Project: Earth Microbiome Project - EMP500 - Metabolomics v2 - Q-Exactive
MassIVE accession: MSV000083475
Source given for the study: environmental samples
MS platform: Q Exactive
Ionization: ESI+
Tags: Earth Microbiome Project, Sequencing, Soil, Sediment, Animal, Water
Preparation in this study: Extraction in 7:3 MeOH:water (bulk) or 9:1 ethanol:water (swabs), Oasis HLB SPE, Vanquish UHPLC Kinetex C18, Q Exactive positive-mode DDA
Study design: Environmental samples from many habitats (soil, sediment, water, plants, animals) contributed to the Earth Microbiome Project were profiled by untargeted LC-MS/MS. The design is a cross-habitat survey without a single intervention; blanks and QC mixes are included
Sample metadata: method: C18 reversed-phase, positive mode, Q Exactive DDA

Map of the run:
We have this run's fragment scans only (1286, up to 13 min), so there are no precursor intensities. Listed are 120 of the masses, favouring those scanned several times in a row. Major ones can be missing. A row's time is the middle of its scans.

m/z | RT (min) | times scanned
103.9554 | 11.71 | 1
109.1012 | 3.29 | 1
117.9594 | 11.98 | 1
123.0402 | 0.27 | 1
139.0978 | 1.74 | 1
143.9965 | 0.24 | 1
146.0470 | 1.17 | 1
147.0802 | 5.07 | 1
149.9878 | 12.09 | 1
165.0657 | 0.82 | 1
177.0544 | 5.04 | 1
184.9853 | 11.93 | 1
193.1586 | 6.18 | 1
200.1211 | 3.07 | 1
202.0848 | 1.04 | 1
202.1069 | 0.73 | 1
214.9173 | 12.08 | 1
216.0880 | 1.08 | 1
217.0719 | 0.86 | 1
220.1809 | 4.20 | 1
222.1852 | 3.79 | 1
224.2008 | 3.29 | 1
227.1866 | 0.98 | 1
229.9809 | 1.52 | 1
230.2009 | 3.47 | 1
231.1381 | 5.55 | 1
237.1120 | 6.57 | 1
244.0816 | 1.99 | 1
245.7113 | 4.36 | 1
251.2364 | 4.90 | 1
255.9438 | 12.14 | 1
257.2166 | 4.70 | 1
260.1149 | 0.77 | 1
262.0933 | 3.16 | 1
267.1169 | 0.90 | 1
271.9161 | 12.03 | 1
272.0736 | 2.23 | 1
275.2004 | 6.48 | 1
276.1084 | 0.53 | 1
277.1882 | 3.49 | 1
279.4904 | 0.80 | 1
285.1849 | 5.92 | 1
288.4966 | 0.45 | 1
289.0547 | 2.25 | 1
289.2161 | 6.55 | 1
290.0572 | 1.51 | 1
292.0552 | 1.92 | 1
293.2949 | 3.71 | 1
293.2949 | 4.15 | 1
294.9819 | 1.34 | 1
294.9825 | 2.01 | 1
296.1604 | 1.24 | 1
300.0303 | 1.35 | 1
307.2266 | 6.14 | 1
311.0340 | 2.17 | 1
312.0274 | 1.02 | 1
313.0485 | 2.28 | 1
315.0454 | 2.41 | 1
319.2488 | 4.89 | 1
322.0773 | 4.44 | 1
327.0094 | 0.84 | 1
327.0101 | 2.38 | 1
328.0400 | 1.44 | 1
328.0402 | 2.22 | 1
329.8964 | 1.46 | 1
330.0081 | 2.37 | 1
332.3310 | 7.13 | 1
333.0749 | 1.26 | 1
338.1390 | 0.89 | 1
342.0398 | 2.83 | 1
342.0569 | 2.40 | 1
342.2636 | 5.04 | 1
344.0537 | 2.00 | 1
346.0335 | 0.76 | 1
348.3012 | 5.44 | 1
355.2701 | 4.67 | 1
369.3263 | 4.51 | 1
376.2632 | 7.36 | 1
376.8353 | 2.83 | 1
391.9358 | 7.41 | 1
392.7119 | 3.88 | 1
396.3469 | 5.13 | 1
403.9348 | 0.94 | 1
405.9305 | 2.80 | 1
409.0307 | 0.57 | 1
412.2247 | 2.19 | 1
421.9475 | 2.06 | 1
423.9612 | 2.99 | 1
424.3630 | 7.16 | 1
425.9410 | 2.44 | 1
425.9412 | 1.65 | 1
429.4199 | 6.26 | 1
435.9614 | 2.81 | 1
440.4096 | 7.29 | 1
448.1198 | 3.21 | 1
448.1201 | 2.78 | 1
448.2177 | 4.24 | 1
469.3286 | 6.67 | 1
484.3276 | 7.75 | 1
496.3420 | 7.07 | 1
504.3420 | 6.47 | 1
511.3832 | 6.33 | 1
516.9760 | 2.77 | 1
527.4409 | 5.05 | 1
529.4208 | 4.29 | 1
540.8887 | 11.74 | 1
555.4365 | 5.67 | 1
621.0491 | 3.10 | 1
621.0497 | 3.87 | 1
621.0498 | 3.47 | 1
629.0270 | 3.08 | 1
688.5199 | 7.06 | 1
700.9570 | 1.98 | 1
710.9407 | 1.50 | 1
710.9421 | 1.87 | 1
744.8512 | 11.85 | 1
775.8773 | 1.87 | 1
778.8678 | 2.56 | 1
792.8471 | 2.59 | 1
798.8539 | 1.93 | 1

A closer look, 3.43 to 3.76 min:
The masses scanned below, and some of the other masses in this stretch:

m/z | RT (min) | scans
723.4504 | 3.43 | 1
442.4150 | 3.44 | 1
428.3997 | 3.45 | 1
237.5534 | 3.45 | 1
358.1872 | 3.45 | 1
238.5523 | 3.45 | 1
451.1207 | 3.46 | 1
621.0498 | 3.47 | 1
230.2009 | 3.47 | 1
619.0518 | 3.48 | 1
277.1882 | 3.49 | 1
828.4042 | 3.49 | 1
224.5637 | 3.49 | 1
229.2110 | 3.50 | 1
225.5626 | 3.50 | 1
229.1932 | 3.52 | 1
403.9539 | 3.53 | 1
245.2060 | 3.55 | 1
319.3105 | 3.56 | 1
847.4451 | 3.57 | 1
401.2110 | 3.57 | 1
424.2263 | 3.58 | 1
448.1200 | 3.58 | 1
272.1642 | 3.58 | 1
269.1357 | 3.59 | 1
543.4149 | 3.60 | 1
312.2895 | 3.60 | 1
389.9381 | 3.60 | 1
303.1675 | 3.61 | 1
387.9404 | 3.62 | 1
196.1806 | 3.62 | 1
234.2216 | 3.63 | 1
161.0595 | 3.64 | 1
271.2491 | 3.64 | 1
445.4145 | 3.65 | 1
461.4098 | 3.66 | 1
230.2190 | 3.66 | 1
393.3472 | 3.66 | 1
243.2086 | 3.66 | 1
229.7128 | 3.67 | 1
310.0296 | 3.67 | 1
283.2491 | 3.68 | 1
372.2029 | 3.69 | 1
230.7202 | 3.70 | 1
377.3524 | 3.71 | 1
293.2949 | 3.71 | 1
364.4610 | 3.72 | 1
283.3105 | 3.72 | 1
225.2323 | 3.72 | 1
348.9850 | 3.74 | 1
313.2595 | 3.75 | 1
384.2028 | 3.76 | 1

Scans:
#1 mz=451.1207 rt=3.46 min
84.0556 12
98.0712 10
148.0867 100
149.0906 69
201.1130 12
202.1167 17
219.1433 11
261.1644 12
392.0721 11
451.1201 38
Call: Low-mass fragments fit 148.0867 C8H10N3+, 98.0712 C4H8N3+, 84.0556 C3H6N3+.

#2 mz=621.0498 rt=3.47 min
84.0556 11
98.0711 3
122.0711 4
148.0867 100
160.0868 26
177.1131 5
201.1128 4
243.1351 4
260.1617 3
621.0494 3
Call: Low-mass fragments fit 160.0868 C9H10N3+, 148.0867 C8H10N3+, 84.0556 C3H6N3+.

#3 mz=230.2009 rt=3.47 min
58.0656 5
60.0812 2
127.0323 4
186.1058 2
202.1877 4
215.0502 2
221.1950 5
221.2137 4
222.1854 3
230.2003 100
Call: Unknown.

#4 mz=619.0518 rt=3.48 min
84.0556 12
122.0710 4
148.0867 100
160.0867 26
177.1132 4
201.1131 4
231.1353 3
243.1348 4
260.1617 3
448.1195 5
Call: C22H25Br2N10O2+; most likely C22H24Br2N10O2 as [M+H]+. No structure assigned.
Annotated peaks: 448.1195: C17H23BrN9O+; 243.1348: C12H15N6+; 160.0867: C9H10N3+; 148.0867: C8H10N3+; 122.0710: C6H8N3+; 84.0556: C3H6N3+
Possible structures for C22H24Br2N10O2 [M+H]+ (probability): Sceptrin, N=c1[nH]cc(C2C(CNC(=O)c3cc(Br)c[nH]3)C(CNC(=O)c3cc(Br)c[nH]3)C2c2c[nH]c(=N)[nH]2)[nH]1 (0.39); Ageliferin, Nc1nc(C2c3[nH]c(N)nc3CC(CNC(=O)c3cc(Br)c[nH]3)C2CNC(=O)c2cc(Br)c[nH]2)c[nH]1 (0.28); Nc1ncc(C(CCNC(=O)c2cc(Br)c[nH]2)c2[nH]c(N)nc2C=CCNC(=O)c2cc(Br)c[nH]2)[nH]1 (0.09); other (0.24)

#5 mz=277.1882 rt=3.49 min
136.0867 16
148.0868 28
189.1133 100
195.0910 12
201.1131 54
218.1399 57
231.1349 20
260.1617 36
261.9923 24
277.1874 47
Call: C12H21N8+; most likely C12H20N8 as [M+H]+. No structure assigned.
Annotated peaks: 277.1874: C12H21N8+ precursor; 260.1617: C12H18N7+; 231.1349: C11H15N6+; 218.1399: C11H16N5+; 189.1133: C10H13N4+; 148.0868: C8H10N3+; 136.0867: C7H10N3+

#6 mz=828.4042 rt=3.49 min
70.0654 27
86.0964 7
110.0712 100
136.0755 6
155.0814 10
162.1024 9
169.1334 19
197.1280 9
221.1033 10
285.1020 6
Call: Low-mass fragments fit 169.1334 C9H17N2O+, 162.1024 C9H12N3+, 155.0814 C7H11N2O2+, 136.0755 C8H10NO+, 110.0712 C5H8N3+, 86.0964 C5H12N+, 70.0654 C4H8N+.

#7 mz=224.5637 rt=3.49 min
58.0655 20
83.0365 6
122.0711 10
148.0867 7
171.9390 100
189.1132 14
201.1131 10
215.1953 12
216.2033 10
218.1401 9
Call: No annotation.

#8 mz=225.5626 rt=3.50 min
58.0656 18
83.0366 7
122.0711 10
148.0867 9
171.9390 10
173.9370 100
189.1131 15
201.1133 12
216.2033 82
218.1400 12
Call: No annotation.

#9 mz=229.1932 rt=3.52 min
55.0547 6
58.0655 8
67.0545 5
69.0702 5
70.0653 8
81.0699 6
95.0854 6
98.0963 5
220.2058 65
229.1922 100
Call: Low-mass fragments fit 95.0854 C7H11+, 81.0699 C6H9+, 70.0653 C4H8N+, 69.0702 C5H9+, 67.0545 C5H7+, 58.0655 C3H8N+, 55.0547 C4H7+.

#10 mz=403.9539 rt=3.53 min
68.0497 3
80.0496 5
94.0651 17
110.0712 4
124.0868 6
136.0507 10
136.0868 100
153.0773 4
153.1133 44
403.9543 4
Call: Low-mass fragments fit 153.1133 C7H13N4+, 136.0868 C7H10N3+, 124.0868 C6H10N3+, 94.0651 C6H8N+.

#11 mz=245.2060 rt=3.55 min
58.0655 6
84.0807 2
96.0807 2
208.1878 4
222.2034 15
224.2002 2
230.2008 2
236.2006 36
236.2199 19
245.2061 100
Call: Low-mass fragments fit 58.0655 C3H8N+.

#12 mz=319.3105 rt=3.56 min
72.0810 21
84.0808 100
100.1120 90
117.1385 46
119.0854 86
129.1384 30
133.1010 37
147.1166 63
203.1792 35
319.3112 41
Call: C21H39N2+; most likely C21H38N2 as [M+H]+. No structure assigned.
Annotated peaks: 319.3112: C21H39N2+ precursor; 203.1792: C15H23+; 147.1166: C11H15+; 133.1010: C10H13+; 129.1384: C7H17N2+; 119.0854: C9H11+; 117.1385: C6H17N2+; 100.1120: C6H14N+; 84.0808: C5H10N+; 72.0810: C4H10N+

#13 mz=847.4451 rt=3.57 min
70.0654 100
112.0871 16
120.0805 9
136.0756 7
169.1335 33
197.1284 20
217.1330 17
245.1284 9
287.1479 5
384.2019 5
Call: Low-mass fragments fit 169.1335 C9H17N2O+, 136.0756 C8H10NO+, 120.0805 C8H10N+, 112.0871 C5H10N3+, 70.0654 C4H8N+.

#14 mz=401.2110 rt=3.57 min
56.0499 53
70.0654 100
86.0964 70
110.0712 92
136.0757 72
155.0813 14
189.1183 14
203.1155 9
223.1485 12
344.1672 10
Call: Low-mass fragments fit 155.0813 C7H11N2O2+, 136.0757 C8H10NO+, 110.0712 C5H8N3+, 86.0964 C5H12N+, 70.0654 C4H8N+, 56.0499 C3H6N+.

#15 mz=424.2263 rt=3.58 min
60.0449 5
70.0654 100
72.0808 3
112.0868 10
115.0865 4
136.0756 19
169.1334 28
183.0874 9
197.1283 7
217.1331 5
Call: Low-mass fragments fit 169.1334 C9H17N2O+, 136.0756 C8H10NO+, 112.0868 C5H10N3+, 70.0654 C4H8N+, 60.0449 C2H6NO+.

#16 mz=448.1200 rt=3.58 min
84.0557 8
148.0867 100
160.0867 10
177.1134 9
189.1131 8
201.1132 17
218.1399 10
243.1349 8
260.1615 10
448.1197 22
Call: C17H23BrN9O+; most likely C17H22BrN9O as [M+H]+. No structure assigned.
Annotated peaks: 448.1197: C17H23BrN9O+ precursor; 260.1615: C12H18N7+; 243.1349: C12H15N6+; 218.1399: C11H16N5+; 201.1132: C11H13N4+; 189.1131: C10H13N4+; 160.0867: C9H10N3+; 148.0867: C8H10N3+; 84.0557: C3H6N3+
Possible structures for C17H22BrN9O [M+H]+ (probability): NCC1C(CNC(=O)c2cc(Br)c[nH]2)C(c2cnc(N)[nH]2)C1c1cnc(N)[nH]1 (in silico) (0.11); NCC1C(c2cnc(N)[nH]2)C(CNC(=O)c2cc(Br)c[nH]2)C1c1cnc(N)[nH]1 (in silico) (0.03); other (0.86)

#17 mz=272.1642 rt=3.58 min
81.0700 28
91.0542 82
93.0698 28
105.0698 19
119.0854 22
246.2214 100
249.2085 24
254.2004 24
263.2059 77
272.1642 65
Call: Ion formula probably C17H22NO2+.
Annotated peaks: 272.1642: C17H22NO2+ precursor; 119.0854: C9H11+; 105.0698: C8H9+; 93.0698: C7H9+; 91.0542: C7H7+; 81.0700: C6H9+

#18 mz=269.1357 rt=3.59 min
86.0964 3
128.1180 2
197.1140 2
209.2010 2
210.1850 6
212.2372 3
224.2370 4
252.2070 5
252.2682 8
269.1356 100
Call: Low-mass fragments fit 128.1180 C6H14N3+, 86.0964 C5H12N+.

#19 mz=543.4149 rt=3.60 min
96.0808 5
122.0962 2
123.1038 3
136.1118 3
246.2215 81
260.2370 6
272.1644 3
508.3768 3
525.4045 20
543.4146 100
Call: Ion formula C33H55N2O4+; adduct and structure open.
Annotated peaks: 543.4146: C33H55N2O4+ precursor; 525.4045: C33H53N2O3+; 260.2370: C18H30N+; 246.2215: C17H28N+; 96.0808: C6H10N+

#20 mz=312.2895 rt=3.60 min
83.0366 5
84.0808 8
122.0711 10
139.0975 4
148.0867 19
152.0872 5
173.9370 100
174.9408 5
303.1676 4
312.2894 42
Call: Low-mass fragments fit 84.0808 C5H10N+.

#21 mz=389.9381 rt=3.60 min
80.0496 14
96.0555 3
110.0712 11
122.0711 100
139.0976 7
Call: Low-mass fragments fit 139.0976 C6H11N4+, 122.0711 C6H8N3+, 110.0712 C5H8N3+, 80.0496 C5H6N+.

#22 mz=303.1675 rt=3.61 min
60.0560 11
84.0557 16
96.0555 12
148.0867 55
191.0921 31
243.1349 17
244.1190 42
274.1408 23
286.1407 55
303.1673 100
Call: C13H19N8O+; most likely C13H18N8O as [M+H]+. No structure assigned.
Annotated peaks: 303.1673: C13H19N8O+ precursor; 286.1407: C13H16N7O+; 274.1408: C12H16N7O+; 244.1190: C12H14N5O+; 243.1349: C12H15N6+; 191.0921: C9H11N4O+; 148.0867: C8H10N3+; 96.0555: C4H6N3+; 84.0557: C3H6N3+

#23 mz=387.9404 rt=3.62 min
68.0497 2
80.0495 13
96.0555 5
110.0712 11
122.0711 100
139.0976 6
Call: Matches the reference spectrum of Oroidin - CASMI2016 Category 1 - Challenge 7. Formula C11H11Br2N5O, ion [M+H]+, structure n1c(C=CCNC(=O)c2cc(Br)c(Br)[nH]2)c[nH]c1N. (Organic acids and derivatives / Carboxylic acids and derivatives).
Annotated peaks: 139.0976: C6H11N4+; 122.0711: C6H8N3+; 110.0712: C5H8N3+; 96.0555: C4H6N3+; 80.0495: C5H6N+; 68.0497: C4H6N+

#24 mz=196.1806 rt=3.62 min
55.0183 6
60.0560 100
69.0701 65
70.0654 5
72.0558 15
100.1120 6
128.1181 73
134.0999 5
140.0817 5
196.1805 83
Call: C11H22N3+; most likely C11H21N3 as [M+H]+. No structure assigned. Class: Organonitrogen compounds.
Annotated peaks: 196.1805: C11H22N3+ precursor; 128.1181: C6H14N3+; 100.1120: C6H14N+; 70.0654: C4H8N+; 69.0701: C5H9+
Possible structures for C11H21N3 [M+H]+ (probability): Pterogynidine, CC(C)=CCNC(=N)NCC=C(C)C (0.21); pterogynine, CC(C)=CCN(CC=C(C)C)C(=N)N (0.12); other (0.67)

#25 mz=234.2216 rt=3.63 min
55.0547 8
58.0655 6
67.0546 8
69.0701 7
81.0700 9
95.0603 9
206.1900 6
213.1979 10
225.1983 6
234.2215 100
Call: Ion formula probably C16H28N+.
Annotated peaks: 234.2215: C16H28N+ precursor; 206.1900: C14H24N+; 81.0700: C6H9+; 69.0701: C5H9+; 67.0546: C5H7+; 58.0655: C3H8N+; 55.0547: C4H7+
Possible structures for C16H27N [M+H]+ (probability): C=NC(C)(CC=CC(C)C)C1CC=C(C)CC1 (0.19); CC(C)C1C=CC(C)(C=CN2CCCC2)CC1 (0.04); C=NC1(C(C)C)CC2C3(C)CCC2(C)CC1C3 (0.04); other (0.73)

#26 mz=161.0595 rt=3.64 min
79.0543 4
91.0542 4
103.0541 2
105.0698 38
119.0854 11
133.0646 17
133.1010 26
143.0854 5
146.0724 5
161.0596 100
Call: Ion formula C10H9O2+; adduct and structure open.
Annotated peaks: 161.0596: C10H9O2+ precursor; 133.0646: C9H9O+; 105.0698: C8H9+; 103.0541: C8H7+; 91.0542: C7H7+; 79.0543: C6H7+
Possible structures (probability): 2-Methoxycinnamic acid, COc1ccccc1C=CC(=O)O as [M+H-H2O]+ (0.18); 6-Methylcoumarin, Cc1ccc2oc(=O)ccc2c1 as [M+H]+ (0.03); other (0.79)

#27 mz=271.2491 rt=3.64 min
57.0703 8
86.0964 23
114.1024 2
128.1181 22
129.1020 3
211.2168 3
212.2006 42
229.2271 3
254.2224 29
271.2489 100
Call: C14H31N4O+; most likely C14H30N4O as [M+H]+. No structure assigned.
Annotated peaks: 271.2489: C14H31N4O+ precursor; 254.2224: C14H28N3O+; 229.2271: C13H29N2O+; 212.2006: C13H26NO+; 211.2168: C13H27N2+; 129.1020: C6H13N2O+; 128.1181: C6H14N3+; 114.1024: C5H12N3+; 86.0964: C5H12N+; 57.0703: C4H9+

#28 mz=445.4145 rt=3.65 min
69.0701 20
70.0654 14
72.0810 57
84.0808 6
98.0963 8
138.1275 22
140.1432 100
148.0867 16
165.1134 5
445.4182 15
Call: C29H53N2O+; most likely C29H52N2O as [M+H]+. No structure assigned.
Annotated peaks: 445.4182: C29H53N2O+ precursor; 140.1432: C9H18N+; 138.1275: C9H16N+; 98.0963: C6H12N+; 84.0808: C5H10N+; 72.0810: C4H10N+; 70.0654: C4H8N+; 69.0701: C5H9+
Possible structures for C29H52N2O [M+H]+ (probability): CC(C)=CCNCCCCN(CC=C(C)C)CC1C(C)=CCC2C(C)(C)C(O)CCC12C (0.54); other (0.46)

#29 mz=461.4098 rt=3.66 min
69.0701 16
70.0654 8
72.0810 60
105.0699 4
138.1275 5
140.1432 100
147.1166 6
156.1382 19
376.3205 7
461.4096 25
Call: C29H53N2O2+; most likely C29H52N2O2 as [M+H]+. No structure assigned.
Annotated peaks: 461.4096: C29H53N2O2+ precursor; 376.3205: C24H42NO2+; 156.1382: C9H18NO+; 147.1166: C11H15+; 140.1432: C9H18N+; 138.1275: C9H16N+; 72.0810: C4H10N+; 70.0654: C4H8N+; 69.0701: C5H9+

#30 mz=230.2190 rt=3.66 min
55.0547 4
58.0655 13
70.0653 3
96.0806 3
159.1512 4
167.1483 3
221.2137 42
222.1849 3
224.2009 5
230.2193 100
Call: No annotation.

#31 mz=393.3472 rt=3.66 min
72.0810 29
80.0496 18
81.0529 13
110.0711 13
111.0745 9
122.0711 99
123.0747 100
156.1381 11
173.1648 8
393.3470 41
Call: Low-mass fragments fit 173.1648 C9H21N2O+, 156.1381 C9H18NO+, 122.0711 C6H8N3+, 110.0711 C5H8N3+, 80.0496 C5H6N+, 72.0810 C4H10N+.

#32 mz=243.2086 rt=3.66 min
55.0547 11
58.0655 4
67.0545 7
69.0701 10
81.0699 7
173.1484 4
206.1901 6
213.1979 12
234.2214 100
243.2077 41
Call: Precursor loses CH2O to 213.1979. Low-mass fragments fit 81.0699 C6H9+, 69.0701 C5H9+, 67.0545 C5H7+, 55.0547 C4H7+.

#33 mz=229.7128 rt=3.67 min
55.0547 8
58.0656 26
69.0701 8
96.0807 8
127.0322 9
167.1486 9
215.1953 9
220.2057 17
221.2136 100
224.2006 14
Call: Unassigned.

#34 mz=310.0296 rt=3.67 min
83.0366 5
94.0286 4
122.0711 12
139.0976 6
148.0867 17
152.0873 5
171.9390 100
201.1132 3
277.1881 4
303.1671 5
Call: C11H13BrN5O+; most likely C11H12BrN5O as [M+H]+. No structure assigned.
Annotated peaks: 171.9390: C5H3BrNO+; 148.0867: C8H10N3+; 139.0976: C6H11N4+; 122.0711: C6H8N3+
Possible structures for C11H12BrN5O [M+H]+ (probability): Nc1ncc(CC=CNC(=O)c2cc(Br)c[nH]2)[nH]1 (0.16); N=c1[nH]cc(C=CCNC(=O)c2ccc(Br)[nH]2)[nH]1 (0.08); NC1=NCC(=CC2CN=C(c3cc(Br)c[nH]3)O2)N1 (0.05); other (0.71)

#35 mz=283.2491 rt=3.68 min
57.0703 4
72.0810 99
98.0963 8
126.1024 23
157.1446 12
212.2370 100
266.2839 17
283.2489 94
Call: Tentative formulas, best first: C15H31N4O+, score 0.76. The first would be C15H30N4O as [M+H]+. If C15H31N4O+: peaks explained: 212.2370 C14H30N+, 157.1446 C7H17N4+, 126.1024 C6H12N3+, 98.0963 C6H12N+, 72.0810 C4H10N+.

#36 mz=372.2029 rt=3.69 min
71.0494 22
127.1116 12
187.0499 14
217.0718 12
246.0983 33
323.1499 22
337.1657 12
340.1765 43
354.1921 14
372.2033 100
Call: C19H26N5O3+; most likely C19H25N5O3 as [M+H]+. No structure assigned.
Annotated peaks: 372.2033: C19H26N5O3+ precursor; 354.1921: C19H24N5O2+; 340.1765: C18H22N5O2+; 337.1657: C19H21N4O2+; 323.1499: C18H19N4O2+; 246.0983: C11H12N5O2+; 217.0718: C10H9N4O2+; 187.0499: C10H7N2O2+; 127.1116: C8H15O+; 71.0494: C4H7O+

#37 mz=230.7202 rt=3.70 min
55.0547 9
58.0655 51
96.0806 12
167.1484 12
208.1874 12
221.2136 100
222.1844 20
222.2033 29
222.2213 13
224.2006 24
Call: No annotation.

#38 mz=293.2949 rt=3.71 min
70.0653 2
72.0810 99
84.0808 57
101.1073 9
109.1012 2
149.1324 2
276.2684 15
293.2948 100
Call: [M+H]+ of C19H36N2; a weak lead is CC(C)=CCCC(C)=CCCC(C)=CCNCCCCN or something close to it.
Annotated peaks: 293.2948: C19H37N2+ precursor; 276.2684: C19H34N+; 101.1073: C5H13N2+; 84.0808: C5H10N+; 72.0810: C4H10N+
Possible structures for C19H36N2 [M+H]+ (probability): CC(C)=CCCC(C)=CCCC(C)=CCNCCCCN (0.39); other (0.61)

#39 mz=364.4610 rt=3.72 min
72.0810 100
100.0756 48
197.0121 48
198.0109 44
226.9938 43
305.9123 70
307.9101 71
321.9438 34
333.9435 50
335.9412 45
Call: Low-mass fragments fit 100.0756 C5H10NO+, 72.0810 C4H10N+.

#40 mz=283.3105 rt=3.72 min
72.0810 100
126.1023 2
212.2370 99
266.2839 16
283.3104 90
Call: C18H39N2+; most likely C18H38N2 as [M+H]+. No structure assigned.
Annotated peaks: 283.3104: C18H39N2+ precursor; 266.2839: C18H36N+; 212.2370: C14H30N+; 72.0810: C4H10N+

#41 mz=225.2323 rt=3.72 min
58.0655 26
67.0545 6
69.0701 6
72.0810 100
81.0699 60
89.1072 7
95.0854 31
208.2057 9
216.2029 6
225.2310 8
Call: C14H29N2+; most likely C14H28N2 as [M+H]+. No structure assigned.
Annotated peaks: 225.2310: C14H29N2+ precursor; 208.2057: C14H26N+; 95.0854: C7H11+; 89.1072: C4H13N2+; 81.0699: C6H9+; 72.0810: C4H10N+; 69.0701: C5H9+; 67.0545: C5H7+; 58.0655: C3H8N+

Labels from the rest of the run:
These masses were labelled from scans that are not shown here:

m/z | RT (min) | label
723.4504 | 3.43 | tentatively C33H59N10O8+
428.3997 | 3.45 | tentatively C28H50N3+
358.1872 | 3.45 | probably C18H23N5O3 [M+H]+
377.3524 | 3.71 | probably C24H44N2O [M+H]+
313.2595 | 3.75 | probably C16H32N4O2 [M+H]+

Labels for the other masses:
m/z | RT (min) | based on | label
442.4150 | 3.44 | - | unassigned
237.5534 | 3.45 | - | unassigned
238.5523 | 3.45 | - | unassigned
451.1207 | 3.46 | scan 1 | unassigned
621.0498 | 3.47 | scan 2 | unassigned
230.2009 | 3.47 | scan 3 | unassigned
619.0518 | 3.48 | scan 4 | probably C22H24Br2N10O2 [M+H]+
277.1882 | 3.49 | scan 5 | probably C12H20N8 [M+H]+
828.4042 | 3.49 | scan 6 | unassigned
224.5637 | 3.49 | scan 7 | unassigned
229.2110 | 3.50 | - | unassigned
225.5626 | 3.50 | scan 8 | unassigned
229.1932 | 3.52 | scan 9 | unassigned
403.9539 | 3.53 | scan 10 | unassigned
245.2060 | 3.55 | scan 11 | unassigned
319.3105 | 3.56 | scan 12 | probably C21H38N2 [M+H]+
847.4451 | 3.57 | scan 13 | unassigned
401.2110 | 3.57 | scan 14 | unassigned
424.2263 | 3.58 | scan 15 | unassigned
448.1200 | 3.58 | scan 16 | probably C17H22BrN9O [M+H]+
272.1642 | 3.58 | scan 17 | tentatively C17H22NO2+
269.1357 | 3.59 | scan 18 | unassigned
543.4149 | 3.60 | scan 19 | C33H55N2O4+
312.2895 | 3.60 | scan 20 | unassigned
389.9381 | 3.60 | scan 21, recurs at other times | unassigned (perhaps background, or a peak's tail)
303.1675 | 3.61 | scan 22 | probably C13H18N8O [M+H]+
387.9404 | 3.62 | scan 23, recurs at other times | putatively Oroidin - CASMI2016 Category 1 - Challenge 7, C11H11Br2N5O [M+H]+ (perhaps background, or a peak's tail)
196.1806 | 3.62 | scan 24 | probably C11H21N3 [M+H]+
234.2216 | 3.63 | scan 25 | tentatively C16H28N+
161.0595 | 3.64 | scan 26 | C10H9O2+
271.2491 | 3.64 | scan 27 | probably C14H30N4O [M+H]+
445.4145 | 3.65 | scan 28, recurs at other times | probably C29H52N2O [M+H]+ (perhaps background, or a peak's tail)
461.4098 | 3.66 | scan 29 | probably C29H52N2O2 [M+H]+
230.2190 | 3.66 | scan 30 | unassigned
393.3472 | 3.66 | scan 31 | unassigned
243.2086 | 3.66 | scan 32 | unassigned
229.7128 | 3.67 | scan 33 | unassigned
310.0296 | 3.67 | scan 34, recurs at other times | probably C11H12BrN5O [M+H]+ (perhaps background, or a peak's tail)
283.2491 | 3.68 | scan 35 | unassigned
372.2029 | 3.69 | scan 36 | probably C19H25N5O3 [M+H]+
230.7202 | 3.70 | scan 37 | unassigned
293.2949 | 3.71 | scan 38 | tentatively CC(C)=CCCC(C)=CCCC(C)=CCNCCCCN or an isomer, C19H36N2 [M+H]+
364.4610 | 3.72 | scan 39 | unassigned
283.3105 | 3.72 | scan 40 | probably C18H38N2 [M+H]+
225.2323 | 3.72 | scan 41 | probably C14H28N2 [M+H]+
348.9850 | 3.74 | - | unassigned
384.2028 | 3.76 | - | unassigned